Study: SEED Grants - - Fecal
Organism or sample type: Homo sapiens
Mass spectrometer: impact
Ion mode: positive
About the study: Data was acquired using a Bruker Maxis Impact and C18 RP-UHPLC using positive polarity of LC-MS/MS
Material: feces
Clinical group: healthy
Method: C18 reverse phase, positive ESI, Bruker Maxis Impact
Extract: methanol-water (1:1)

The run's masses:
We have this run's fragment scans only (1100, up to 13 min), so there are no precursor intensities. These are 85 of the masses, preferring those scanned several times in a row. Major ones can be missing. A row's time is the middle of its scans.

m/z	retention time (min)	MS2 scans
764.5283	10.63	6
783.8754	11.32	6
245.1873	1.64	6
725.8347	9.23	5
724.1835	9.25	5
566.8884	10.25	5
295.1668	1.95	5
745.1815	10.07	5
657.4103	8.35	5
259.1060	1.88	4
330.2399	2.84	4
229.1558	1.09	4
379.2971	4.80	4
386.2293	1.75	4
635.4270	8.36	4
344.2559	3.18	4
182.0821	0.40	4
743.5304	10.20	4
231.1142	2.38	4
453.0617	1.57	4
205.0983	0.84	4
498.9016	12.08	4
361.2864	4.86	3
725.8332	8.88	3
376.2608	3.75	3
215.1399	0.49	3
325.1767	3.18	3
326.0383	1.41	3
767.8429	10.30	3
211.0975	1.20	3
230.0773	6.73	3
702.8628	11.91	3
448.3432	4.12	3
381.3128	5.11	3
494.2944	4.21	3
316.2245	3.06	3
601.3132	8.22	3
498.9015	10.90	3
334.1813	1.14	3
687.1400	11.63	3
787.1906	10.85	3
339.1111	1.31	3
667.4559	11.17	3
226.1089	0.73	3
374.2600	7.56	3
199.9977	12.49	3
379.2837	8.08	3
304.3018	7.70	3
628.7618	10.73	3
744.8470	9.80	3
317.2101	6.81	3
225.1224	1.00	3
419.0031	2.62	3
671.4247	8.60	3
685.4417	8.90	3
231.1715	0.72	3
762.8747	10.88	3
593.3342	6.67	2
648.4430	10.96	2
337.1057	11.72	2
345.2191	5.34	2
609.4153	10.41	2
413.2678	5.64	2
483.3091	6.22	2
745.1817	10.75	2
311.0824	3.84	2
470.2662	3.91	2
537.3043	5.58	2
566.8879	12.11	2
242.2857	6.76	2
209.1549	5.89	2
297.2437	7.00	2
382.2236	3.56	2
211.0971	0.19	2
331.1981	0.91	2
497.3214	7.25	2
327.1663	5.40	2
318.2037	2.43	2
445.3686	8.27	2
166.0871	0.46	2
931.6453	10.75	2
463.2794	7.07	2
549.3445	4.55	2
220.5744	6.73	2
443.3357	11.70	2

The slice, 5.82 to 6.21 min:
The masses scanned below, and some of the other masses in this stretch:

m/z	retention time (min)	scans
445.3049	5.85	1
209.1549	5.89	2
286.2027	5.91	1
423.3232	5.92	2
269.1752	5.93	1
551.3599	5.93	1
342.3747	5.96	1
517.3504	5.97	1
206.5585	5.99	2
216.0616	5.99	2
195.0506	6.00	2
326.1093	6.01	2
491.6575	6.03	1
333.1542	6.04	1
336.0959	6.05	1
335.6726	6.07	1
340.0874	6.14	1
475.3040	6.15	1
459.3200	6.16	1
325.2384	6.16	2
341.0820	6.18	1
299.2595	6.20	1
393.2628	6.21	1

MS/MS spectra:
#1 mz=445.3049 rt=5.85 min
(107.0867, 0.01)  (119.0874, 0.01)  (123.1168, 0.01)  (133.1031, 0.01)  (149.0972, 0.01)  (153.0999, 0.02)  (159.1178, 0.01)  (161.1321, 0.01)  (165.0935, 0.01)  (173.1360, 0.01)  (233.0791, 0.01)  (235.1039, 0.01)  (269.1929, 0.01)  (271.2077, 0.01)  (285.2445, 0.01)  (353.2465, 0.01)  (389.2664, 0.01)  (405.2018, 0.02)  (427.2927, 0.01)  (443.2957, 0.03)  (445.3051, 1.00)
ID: Best ion formula, uncertain: C24H42N2NaO4+. This ion alone may not settle the call. Estimated probability 0.88.
Peak assignments:
- 107.0867 C8H11+
- 119.0874 C9H11+
- 123.1168 C9H15+
- 149.0972 C10H13O+
- 153.0999 C6H14N2NaO+
- 159.1178 C12H15+
- 233.0791 C11H14NaO4+
- 271.2077 C19H27O+
- 285.2445 C17H33O3+
- 389.2664 C22H38NaO4+ (loss of C2H4N2)
- 427.2927 C24H40N2NaO3+ (loss of H2O)
- 445.3051 precursor

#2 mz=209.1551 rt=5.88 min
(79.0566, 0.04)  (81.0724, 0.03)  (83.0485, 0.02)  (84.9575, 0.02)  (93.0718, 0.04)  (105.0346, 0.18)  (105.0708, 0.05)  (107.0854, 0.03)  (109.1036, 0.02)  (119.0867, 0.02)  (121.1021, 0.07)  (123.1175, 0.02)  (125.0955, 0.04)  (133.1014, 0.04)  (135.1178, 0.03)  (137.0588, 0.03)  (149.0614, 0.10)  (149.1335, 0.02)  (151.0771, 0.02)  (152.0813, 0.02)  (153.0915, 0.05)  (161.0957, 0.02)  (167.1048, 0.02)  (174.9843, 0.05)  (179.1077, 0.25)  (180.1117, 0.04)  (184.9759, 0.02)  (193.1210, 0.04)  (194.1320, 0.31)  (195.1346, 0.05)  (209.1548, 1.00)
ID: C13H21O2+; most likely C13H20O2 as [M+H]+. No structure assigned. Estimated probability 0.79.
Peak assignments:
- 83.0485 C5H7O+
- 105.0346 C7H5O+
- 105.0708 C8H9+
- 107.0854 C8H11+
- 119.0867 C9H11+ (loss of C4H10O2)
- 121.1021 C9H13+ (loss of C4H8O2)
- 123.1175 C9H15+ (loss of C4H6O2)
- 133.1014 C10H13+ (loss of C3H8O2)
- 135.1178 C10H15+ (loss of C3H6O2)
- 149.1335 C11H17+ (loss of C2H4O2)
- 151.0771 C9H11O2+ (loss of C4H10)
- 153.0915 C9H13O2+ (loss of C4H8)
- 179.1077 C11H15O2+ (loss of C2H6)
- 194.1320 C12H18O2+•
- 209.1548 precursor

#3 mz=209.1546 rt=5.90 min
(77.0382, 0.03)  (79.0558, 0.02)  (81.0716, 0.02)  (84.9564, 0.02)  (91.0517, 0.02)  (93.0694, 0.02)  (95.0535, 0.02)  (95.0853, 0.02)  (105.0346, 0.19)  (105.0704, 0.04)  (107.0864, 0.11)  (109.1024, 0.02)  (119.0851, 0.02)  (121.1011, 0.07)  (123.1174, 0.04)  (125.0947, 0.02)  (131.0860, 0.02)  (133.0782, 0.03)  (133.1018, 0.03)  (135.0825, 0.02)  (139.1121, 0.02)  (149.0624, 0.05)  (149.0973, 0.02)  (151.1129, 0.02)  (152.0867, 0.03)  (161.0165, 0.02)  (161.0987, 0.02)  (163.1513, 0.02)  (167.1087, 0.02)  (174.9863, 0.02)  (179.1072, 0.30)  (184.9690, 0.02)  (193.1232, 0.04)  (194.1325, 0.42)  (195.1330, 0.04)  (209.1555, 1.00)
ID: C13H21O2+; most likely C13H20O2 as [M+H]+. No structure assigned. Estimated probability 0.81.
Peak assignments:
- 77.0382 C6H5+
- 79.0558 C6H7+
- 95.0853 C7H11+
- 105.0346 C7H5O+
- 105.0704 C8H9+
- 107.0864 C8H11+
- 119.0851 C9H11+ (loss of C4H10O2)
- 121.1011 C9H13+ (loss of C4H8O2)
- 123.1174 C9H15+ (loss of C4H6O2)
- 131.0860 C10H11+
- 133.1018 C10H13+ (loss of C3H8O2)
- 139.1121 C9H15O+ (loss of C4H6O)
- 149.0973 C10H13O+ (loss of C3H8O)
- 151.1129 C10H15O+ (loss of C3H6O)
- 167.1087 C10H15O2+ (loss of C3H6)
- 179.1072 C11H15O2+ (loss of C2H6)
- 193.1232 C12H17O2+ (loss of CH4)
- 194.1325 C12H18O2+•
- 209.1555 precursor

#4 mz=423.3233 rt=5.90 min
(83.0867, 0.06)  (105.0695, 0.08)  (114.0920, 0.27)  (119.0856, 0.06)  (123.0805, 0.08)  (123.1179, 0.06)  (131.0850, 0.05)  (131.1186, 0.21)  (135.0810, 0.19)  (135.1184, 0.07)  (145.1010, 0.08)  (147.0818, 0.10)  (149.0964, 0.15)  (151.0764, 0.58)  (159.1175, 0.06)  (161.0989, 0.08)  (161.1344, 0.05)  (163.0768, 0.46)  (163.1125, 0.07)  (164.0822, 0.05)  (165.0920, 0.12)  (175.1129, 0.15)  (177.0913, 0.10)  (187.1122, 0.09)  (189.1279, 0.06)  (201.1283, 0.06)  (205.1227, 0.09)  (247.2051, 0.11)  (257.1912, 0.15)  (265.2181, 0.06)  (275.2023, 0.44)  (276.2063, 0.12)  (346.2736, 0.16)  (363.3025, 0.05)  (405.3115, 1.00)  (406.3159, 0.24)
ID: The ion is C24H43N2O4+. Estimated probability 0.92.
Peak assignments:
- 83.0867 C6H11+
- 105.0695 C8H9+
- 114.0920 C6H12NO+
- 119.0856 C9H11+
- 123.0805 C8H11O+
- 123.1179 C9H15+
- 131.1186 C6H15N2O+
- 135.0810 C9H11O+
- 135.1184 C10H15+
- 145.1010 C11H13+
- 147.0818 C10H11O+
- 149.0964 C10H13O+
- 151.0764 C9H11O2+
- 159.1175 C12H15+
- 161.1344 C12H17+
- 163.0768 C10H11O2+
- 163.1125 C11H15O+
- 165.0920 C10H13O2+
- 175.1129 C12H15O+
- 177.0913 C11H13O2+
- 187.1122 C13H15O+
- 189.1279 C13H17O+
- 201.1283 C14H17O+
- 205.1227 C13H17O2+
- 265.2181 C17H29O2+
- 275.2023 C18H27O2+
- 346.2736 C22H36NO2+ (loss of C2H7NO2)
- 363.3025 C22H39N2O2+ (loss of C2H4O2)
- 405.3115 C24H41N2O3+ (loss of H2O)

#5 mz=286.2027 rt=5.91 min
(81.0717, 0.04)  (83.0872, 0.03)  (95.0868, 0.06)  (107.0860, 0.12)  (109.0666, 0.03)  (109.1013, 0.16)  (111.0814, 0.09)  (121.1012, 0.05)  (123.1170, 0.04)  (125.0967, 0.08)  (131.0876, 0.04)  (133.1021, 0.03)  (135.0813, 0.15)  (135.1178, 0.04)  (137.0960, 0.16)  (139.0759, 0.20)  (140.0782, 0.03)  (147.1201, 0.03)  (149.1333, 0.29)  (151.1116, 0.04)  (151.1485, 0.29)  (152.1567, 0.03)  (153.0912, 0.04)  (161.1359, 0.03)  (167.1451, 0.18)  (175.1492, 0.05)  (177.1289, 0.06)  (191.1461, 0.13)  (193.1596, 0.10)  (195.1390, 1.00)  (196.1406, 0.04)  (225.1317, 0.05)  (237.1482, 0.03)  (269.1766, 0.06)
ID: C15H28NO4+; most likely C15H24O4 as [M+NH4]+. No structure assigned. Estimated probability 0.97.
Peak assignments:
- 95.0868 C7H11+
- 107.0860 C8H11+
- 109.1013 C8H13+
- 111.0814 C7H11O+
- 121.1012 C9H13+
- 125.0967 C8H13O+
- 135.0813 C9H11O+
- 135.1178 C10H15+
- 137.0960 C9H13O+
- 139.0759 C8H11O2+
- 149.1333 C11H17+
- 151.1485 C11H19+
- 167.1451 C11H19O+
- 175.1492 C13H19+
- 177.1289 C12H17O+
- 193.1596 C13H21O+ (loss of C2H7NO3)
- 195.1390 C12H19O2+ (loss of C3H9NO2)
- 269.1766 C15H25O4+ (loss of NH3)

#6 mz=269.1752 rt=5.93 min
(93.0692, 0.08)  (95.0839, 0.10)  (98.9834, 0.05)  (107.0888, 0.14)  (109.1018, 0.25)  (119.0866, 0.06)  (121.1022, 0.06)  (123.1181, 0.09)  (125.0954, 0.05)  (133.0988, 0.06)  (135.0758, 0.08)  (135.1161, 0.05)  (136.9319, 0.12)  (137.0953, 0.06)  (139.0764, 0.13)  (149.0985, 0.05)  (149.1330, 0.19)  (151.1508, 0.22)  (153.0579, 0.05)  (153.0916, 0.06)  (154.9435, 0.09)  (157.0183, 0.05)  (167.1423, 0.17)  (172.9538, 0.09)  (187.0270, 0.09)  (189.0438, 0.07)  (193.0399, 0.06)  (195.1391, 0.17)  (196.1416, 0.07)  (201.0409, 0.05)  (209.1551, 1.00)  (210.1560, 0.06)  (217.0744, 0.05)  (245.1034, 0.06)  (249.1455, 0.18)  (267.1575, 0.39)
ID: Appears at about the same time as scan 5, and together they fit one molecule, C15H24O4, as [M+NH4]+ there and [M+H]+ here. The ion is then C15H25O4+.
Candidates for C15H24O4 [M+H]+, with the chance of each:
- methyl 10-acetyloxy-3,7-dimethyldeca-2,6-dienoate, COC(=O)C=C(C)CCC=C(C)CCCOC(C)=O (14%)
- 1-(5-oxo-2H-furan-4-yl)nonyl acetate, CCCCCCCCC(OC(C)=O)C1=CCOC1=O (6%)
- CC(=O)OC(CC=C(C)CCC=C(C)C)C(=O)CO (5%)
- something else (75%)
Peak assignments:
- 109.1018 C8H13+
- 119.0866 C9H11+
- 121.1022 C9H13+
- 123.1181 C9H15+
- 139.0764 C8H11O2+
- 149.1330 C11H17+
- 153.0916 C9H13O2+
- 195.1391 C12H19O2+ (loss of C3H6O2)
- 209.1551 C13H21O2+ (loss of C2H4O2)

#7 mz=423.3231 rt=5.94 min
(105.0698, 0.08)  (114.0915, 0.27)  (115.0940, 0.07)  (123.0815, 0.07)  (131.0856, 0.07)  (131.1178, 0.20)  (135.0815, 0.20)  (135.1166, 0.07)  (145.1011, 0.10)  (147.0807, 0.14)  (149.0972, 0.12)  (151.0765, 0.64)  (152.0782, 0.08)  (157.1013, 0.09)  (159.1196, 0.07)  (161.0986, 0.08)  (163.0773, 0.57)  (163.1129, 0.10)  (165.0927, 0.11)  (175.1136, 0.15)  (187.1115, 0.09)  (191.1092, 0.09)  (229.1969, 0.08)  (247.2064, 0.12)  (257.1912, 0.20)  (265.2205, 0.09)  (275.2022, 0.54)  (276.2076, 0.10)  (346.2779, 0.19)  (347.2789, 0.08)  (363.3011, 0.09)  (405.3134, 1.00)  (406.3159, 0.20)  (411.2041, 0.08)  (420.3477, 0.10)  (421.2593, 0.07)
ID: The ion is C24H43N2O4+. Estimated probability 0.92.
Peak assignments:
- 105.0698 C8H9+
- 114.0915 C6H12NO+
- 123.0815 C8H11O+
- 131.0856 C10H11+
- 131.1178 C6H15N2O+
- 135.0815 C9H11O+
- 135.1166 C10H15+
- 145.1011 C11H13+
- 147.0807 C10H11O+
- 149.0972 C10H13O+
- 151.0765 C9H11O2+
- 157.1013 C12H13+
- 163.0773 C10H11O2+
- 163.1129 C11H15O+
- 165.0927 C10H13O2+
- 175.1136 C12H15O+
- 187.1115 C13H15O+
- 229.1969 C17H25+
- 247.2064 C17H27O+
- 275.2022 C18H27O2+
- 346.2779 C22H36NO2+ (loss of C2H7NO2)
- 363.3011 C22H39N2O2+ (loss of C2H4O2)
- 405.3134 C24H41N2O3+ (loss of H2O)

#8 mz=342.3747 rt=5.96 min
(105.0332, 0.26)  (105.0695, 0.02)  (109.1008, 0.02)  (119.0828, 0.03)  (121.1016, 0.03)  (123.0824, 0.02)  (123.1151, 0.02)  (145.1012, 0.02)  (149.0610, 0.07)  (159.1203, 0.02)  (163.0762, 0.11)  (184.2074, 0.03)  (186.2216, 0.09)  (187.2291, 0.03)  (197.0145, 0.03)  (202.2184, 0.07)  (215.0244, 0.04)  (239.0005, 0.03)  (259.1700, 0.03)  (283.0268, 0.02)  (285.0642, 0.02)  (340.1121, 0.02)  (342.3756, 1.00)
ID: C22H48NO+; most likely C22H48NO as [M]+. No structure assigned.

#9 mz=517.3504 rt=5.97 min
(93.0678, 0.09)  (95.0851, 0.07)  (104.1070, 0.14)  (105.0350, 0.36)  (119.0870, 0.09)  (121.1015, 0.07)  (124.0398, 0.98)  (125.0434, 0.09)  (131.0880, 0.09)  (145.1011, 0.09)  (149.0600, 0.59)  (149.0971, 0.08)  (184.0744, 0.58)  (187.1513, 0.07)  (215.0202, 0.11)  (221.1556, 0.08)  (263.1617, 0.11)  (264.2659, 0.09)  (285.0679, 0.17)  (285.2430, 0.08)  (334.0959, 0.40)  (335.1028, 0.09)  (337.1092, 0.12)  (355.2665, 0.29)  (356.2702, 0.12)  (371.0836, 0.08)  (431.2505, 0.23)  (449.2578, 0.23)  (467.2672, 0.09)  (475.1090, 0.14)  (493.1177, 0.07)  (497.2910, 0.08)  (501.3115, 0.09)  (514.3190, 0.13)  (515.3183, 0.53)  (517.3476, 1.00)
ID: Fragments with one fitting formula: 121.1015 C9H13+, 119.0870 C9H11+, 104.1070 C5H14NO+.

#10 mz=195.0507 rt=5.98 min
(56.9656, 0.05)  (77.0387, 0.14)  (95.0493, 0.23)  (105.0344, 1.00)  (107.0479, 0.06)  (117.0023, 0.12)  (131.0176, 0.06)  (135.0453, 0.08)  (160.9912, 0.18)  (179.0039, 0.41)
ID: Neutral losses: C6H6 to 117.0023.

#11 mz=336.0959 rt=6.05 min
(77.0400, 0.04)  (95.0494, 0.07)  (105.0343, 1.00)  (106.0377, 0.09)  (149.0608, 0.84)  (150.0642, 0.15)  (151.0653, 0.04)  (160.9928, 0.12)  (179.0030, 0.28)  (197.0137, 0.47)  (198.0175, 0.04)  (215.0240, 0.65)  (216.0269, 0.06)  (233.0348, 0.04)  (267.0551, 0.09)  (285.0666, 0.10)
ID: Reads as calcium adduct ion (CaC11H22NO8+). Estimated probability 0.53.

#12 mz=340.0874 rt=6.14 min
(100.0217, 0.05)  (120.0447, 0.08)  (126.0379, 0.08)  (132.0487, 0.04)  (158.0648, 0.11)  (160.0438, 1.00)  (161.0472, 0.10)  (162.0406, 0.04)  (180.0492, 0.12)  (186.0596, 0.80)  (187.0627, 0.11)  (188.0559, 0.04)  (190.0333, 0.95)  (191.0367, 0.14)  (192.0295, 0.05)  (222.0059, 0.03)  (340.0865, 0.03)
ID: Tentative formulas, best first: C15H18NO6S+, score 0.54. The first would be C15H17NO6S as [M+H]+. Assuming C15H18NO6S+: peaks explained: 192.0295 C9H6NO4+, 190.0333 C10H8NOS+, 186.0596 C8H12NO2S+, 180.0492 C9H10NOS+, 162.0406 C5H8NO5+, 160.0438 C6H10NO2S+, 158.0648 C7H12NOS+, 132.0487 C5H10NOS+, 126.0379 C6H8NS+, 120.0447 C7H6NO+, 100.0217 C4H6NS+.

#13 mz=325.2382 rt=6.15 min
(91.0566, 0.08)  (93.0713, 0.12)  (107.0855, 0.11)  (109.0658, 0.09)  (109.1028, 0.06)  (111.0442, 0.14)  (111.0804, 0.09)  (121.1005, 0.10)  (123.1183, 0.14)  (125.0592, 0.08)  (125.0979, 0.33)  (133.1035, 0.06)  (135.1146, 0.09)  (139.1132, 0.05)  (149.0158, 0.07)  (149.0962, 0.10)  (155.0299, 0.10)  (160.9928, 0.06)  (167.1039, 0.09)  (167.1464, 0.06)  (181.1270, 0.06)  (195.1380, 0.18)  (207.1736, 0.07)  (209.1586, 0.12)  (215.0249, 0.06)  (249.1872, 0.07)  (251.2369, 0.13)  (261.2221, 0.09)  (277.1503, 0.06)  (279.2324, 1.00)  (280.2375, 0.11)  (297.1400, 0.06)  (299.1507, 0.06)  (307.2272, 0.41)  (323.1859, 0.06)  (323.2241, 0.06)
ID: C19H33O4+; most likely C19H32O4 as [M+H]+. No structure assigned. Estimated probability 0.82.
Peak assignments:
- 93.0713 C7H9+
- 107.0855 C8H11+
- 109.0658 C7H9O+
- 109.1028 C8H13+
- 111.0442 C6H7O2+
- 111.0804 C7H11O+
- 123.1183 C9H15+
- 125.0979 C8H13O+
- 139.1132 C9H15O+
- 149.0962 C10H13O+
- 195.1380 C12H19O2+
- 249.1872 C16H25O2+ (loss of C3H8O2)
- 251.2369 C17H31O+ (loss of C2H2O3)
- 261.2221 C18H29O+ (loss of CH2O2 + H2O)
- 279.2324 C18H31O2+ (loss of CH2O2)
- 307.2272 C19H31O3+ (loss of H2O)

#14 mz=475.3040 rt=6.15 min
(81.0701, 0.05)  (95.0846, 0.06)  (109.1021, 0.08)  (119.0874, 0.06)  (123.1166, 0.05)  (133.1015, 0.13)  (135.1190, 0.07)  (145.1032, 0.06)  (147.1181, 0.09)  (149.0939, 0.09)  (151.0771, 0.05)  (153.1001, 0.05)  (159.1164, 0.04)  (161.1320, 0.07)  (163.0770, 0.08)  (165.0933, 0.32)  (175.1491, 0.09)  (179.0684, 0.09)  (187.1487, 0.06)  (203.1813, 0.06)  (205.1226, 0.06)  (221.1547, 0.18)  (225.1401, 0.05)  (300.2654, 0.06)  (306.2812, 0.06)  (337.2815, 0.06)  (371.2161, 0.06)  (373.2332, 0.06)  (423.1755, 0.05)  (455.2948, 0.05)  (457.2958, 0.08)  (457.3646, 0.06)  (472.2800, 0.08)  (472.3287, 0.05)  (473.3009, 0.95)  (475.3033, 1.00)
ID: Fragments with one fitting formula: 147.1181 C11H15+, 133.1015 C10H13+, 109.1021 C8H13+, 81.0701 C6H9+.

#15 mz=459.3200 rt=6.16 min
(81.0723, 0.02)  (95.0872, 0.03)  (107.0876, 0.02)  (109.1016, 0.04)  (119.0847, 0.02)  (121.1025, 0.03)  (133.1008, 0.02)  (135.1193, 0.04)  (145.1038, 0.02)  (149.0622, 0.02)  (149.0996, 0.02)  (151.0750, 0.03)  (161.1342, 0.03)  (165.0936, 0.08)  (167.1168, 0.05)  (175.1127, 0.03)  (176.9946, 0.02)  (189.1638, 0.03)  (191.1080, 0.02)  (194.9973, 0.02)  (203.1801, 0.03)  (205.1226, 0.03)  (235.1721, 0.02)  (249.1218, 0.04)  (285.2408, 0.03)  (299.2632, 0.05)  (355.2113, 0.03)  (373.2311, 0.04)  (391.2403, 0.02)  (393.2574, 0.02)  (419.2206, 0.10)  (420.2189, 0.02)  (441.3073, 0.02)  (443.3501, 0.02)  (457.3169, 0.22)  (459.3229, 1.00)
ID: Fragments with one fitting formula: 161.1342 C12H17+, 121.1025 C9H13+, 109.1016 C8H13+, 95.0872 C7H11+.

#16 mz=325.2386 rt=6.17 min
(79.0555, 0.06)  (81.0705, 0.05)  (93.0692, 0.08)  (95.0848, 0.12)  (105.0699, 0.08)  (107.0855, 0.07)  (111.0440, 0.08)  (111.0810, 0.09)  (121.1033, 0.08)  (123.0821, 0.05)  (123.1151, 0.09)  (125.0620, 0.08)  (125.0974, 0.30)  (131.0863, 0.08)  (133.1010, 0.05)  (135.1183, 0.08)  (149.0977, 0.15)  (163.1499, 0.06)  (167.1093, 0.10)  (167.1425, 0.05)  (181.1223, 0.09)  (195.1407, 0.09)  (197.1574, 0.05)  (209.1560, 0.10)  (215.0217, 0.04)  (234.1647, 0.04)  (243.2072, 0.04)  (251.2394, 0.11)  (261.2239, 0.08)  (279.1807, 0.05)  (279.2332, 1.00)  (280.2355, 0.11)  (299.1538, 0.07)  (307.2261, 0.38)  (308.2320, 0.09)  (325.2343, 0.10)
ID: C19H33O4+; most likely C19H32O4 as [M+H]+. No structure assigned. Estimated probability 0.85.
Candidates for C19H32O4 [M+H]+, with the chance of each:
- Protolichesterinic acid, C=C1C(=O)OC(CCCCCCCCCCCCC)C1C(=O)O (17%)
- [(2R)-4-methyl-5-oxo-2-tridecyl-2H-furan-3-yl] formate, CCCCCCCCCCCCCC1OC(=O)C(C)=C1OC=O (5%)
- something else (78%)
Peak assignments:
- 79.0555 C6H7+
- 81.0705 C6H9+
- 93.0692 C7H9+
- 105.0699 C8H9+
- 107.0855 C8H11+
- 111.0440 C6H7O2+
- 111.0810 C7H11O+
- 123.0821 C8H11O+
- 125.0974 C8H13O+
- 131.0863 C10H11+
- 133.1010 C10H13+
- 135.1183 C10H15+
- 149.0977 C10H13O+
- 163.1499 C12H19+
- 181.1223 C11H17O2+
- 209.1560 C13H21O2+
- 251.2394 C17H31O+ (loss of C2H2O3)
- 261.2239 C18H29O+ (loss of CH2O2 + H2O)
- 279.2332 C18H31O2+ (loss of CH2O2)
- 307.2261 C19H31O3+ (loss of H2O)

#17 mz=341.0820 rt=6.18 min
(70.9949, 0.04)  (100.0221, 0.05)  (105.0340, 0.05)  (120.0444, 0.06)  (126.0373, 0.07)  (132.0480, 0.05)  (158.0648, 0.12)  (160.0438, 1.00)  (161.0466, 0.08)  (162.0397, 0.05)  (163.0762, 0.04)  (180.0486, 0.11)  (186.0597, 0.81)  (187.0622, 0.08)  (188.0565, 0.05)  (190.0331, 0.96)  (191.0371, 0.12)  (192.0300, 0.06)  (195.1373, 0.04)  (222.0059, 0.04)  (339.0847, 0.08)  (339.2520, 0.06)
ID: Tentative formulas, best first: C14H17N2O6S+, score 0.40.

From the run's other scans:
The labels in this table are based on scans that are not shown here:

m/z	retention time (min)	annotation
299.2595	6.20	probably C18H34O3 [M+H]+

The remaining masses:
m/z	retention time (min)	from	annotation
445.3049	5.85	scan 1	tentatively C24H42N2NaO4+
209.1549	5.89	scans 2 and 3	probably C13H20O2 [M+H]+
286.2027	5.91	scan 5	probably C15H24O4 [M+NH4]+
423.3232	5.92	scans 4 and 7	C24H43N2O4+
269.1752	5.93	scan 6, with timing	probably [M+H]+ of the molecule that gives 286.2027 (C15H24O4)
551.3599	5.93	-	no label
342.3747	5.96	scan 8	probably C22H48NO [M]+
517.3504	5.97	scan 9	no label
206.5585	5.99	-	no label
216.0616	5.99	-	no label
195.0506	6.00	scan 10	no label
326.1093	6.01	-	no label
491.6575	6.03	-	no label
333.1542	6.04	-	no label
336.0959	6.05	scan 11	probably a calcium adduct ion
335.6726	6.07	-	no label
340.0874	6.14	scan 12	no label
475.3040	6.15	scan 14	no label
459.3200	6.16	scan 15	no label
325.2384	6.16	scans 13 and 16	probably C19H32O4 [M+H]+
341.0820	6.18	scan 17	no label
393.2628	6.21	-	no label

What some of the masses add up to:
- At 5.91 min, 2 masses probably come from one molecule, C15H24O4: 286.2027 [M+NH4]+ and 269.1752 [M+H]+.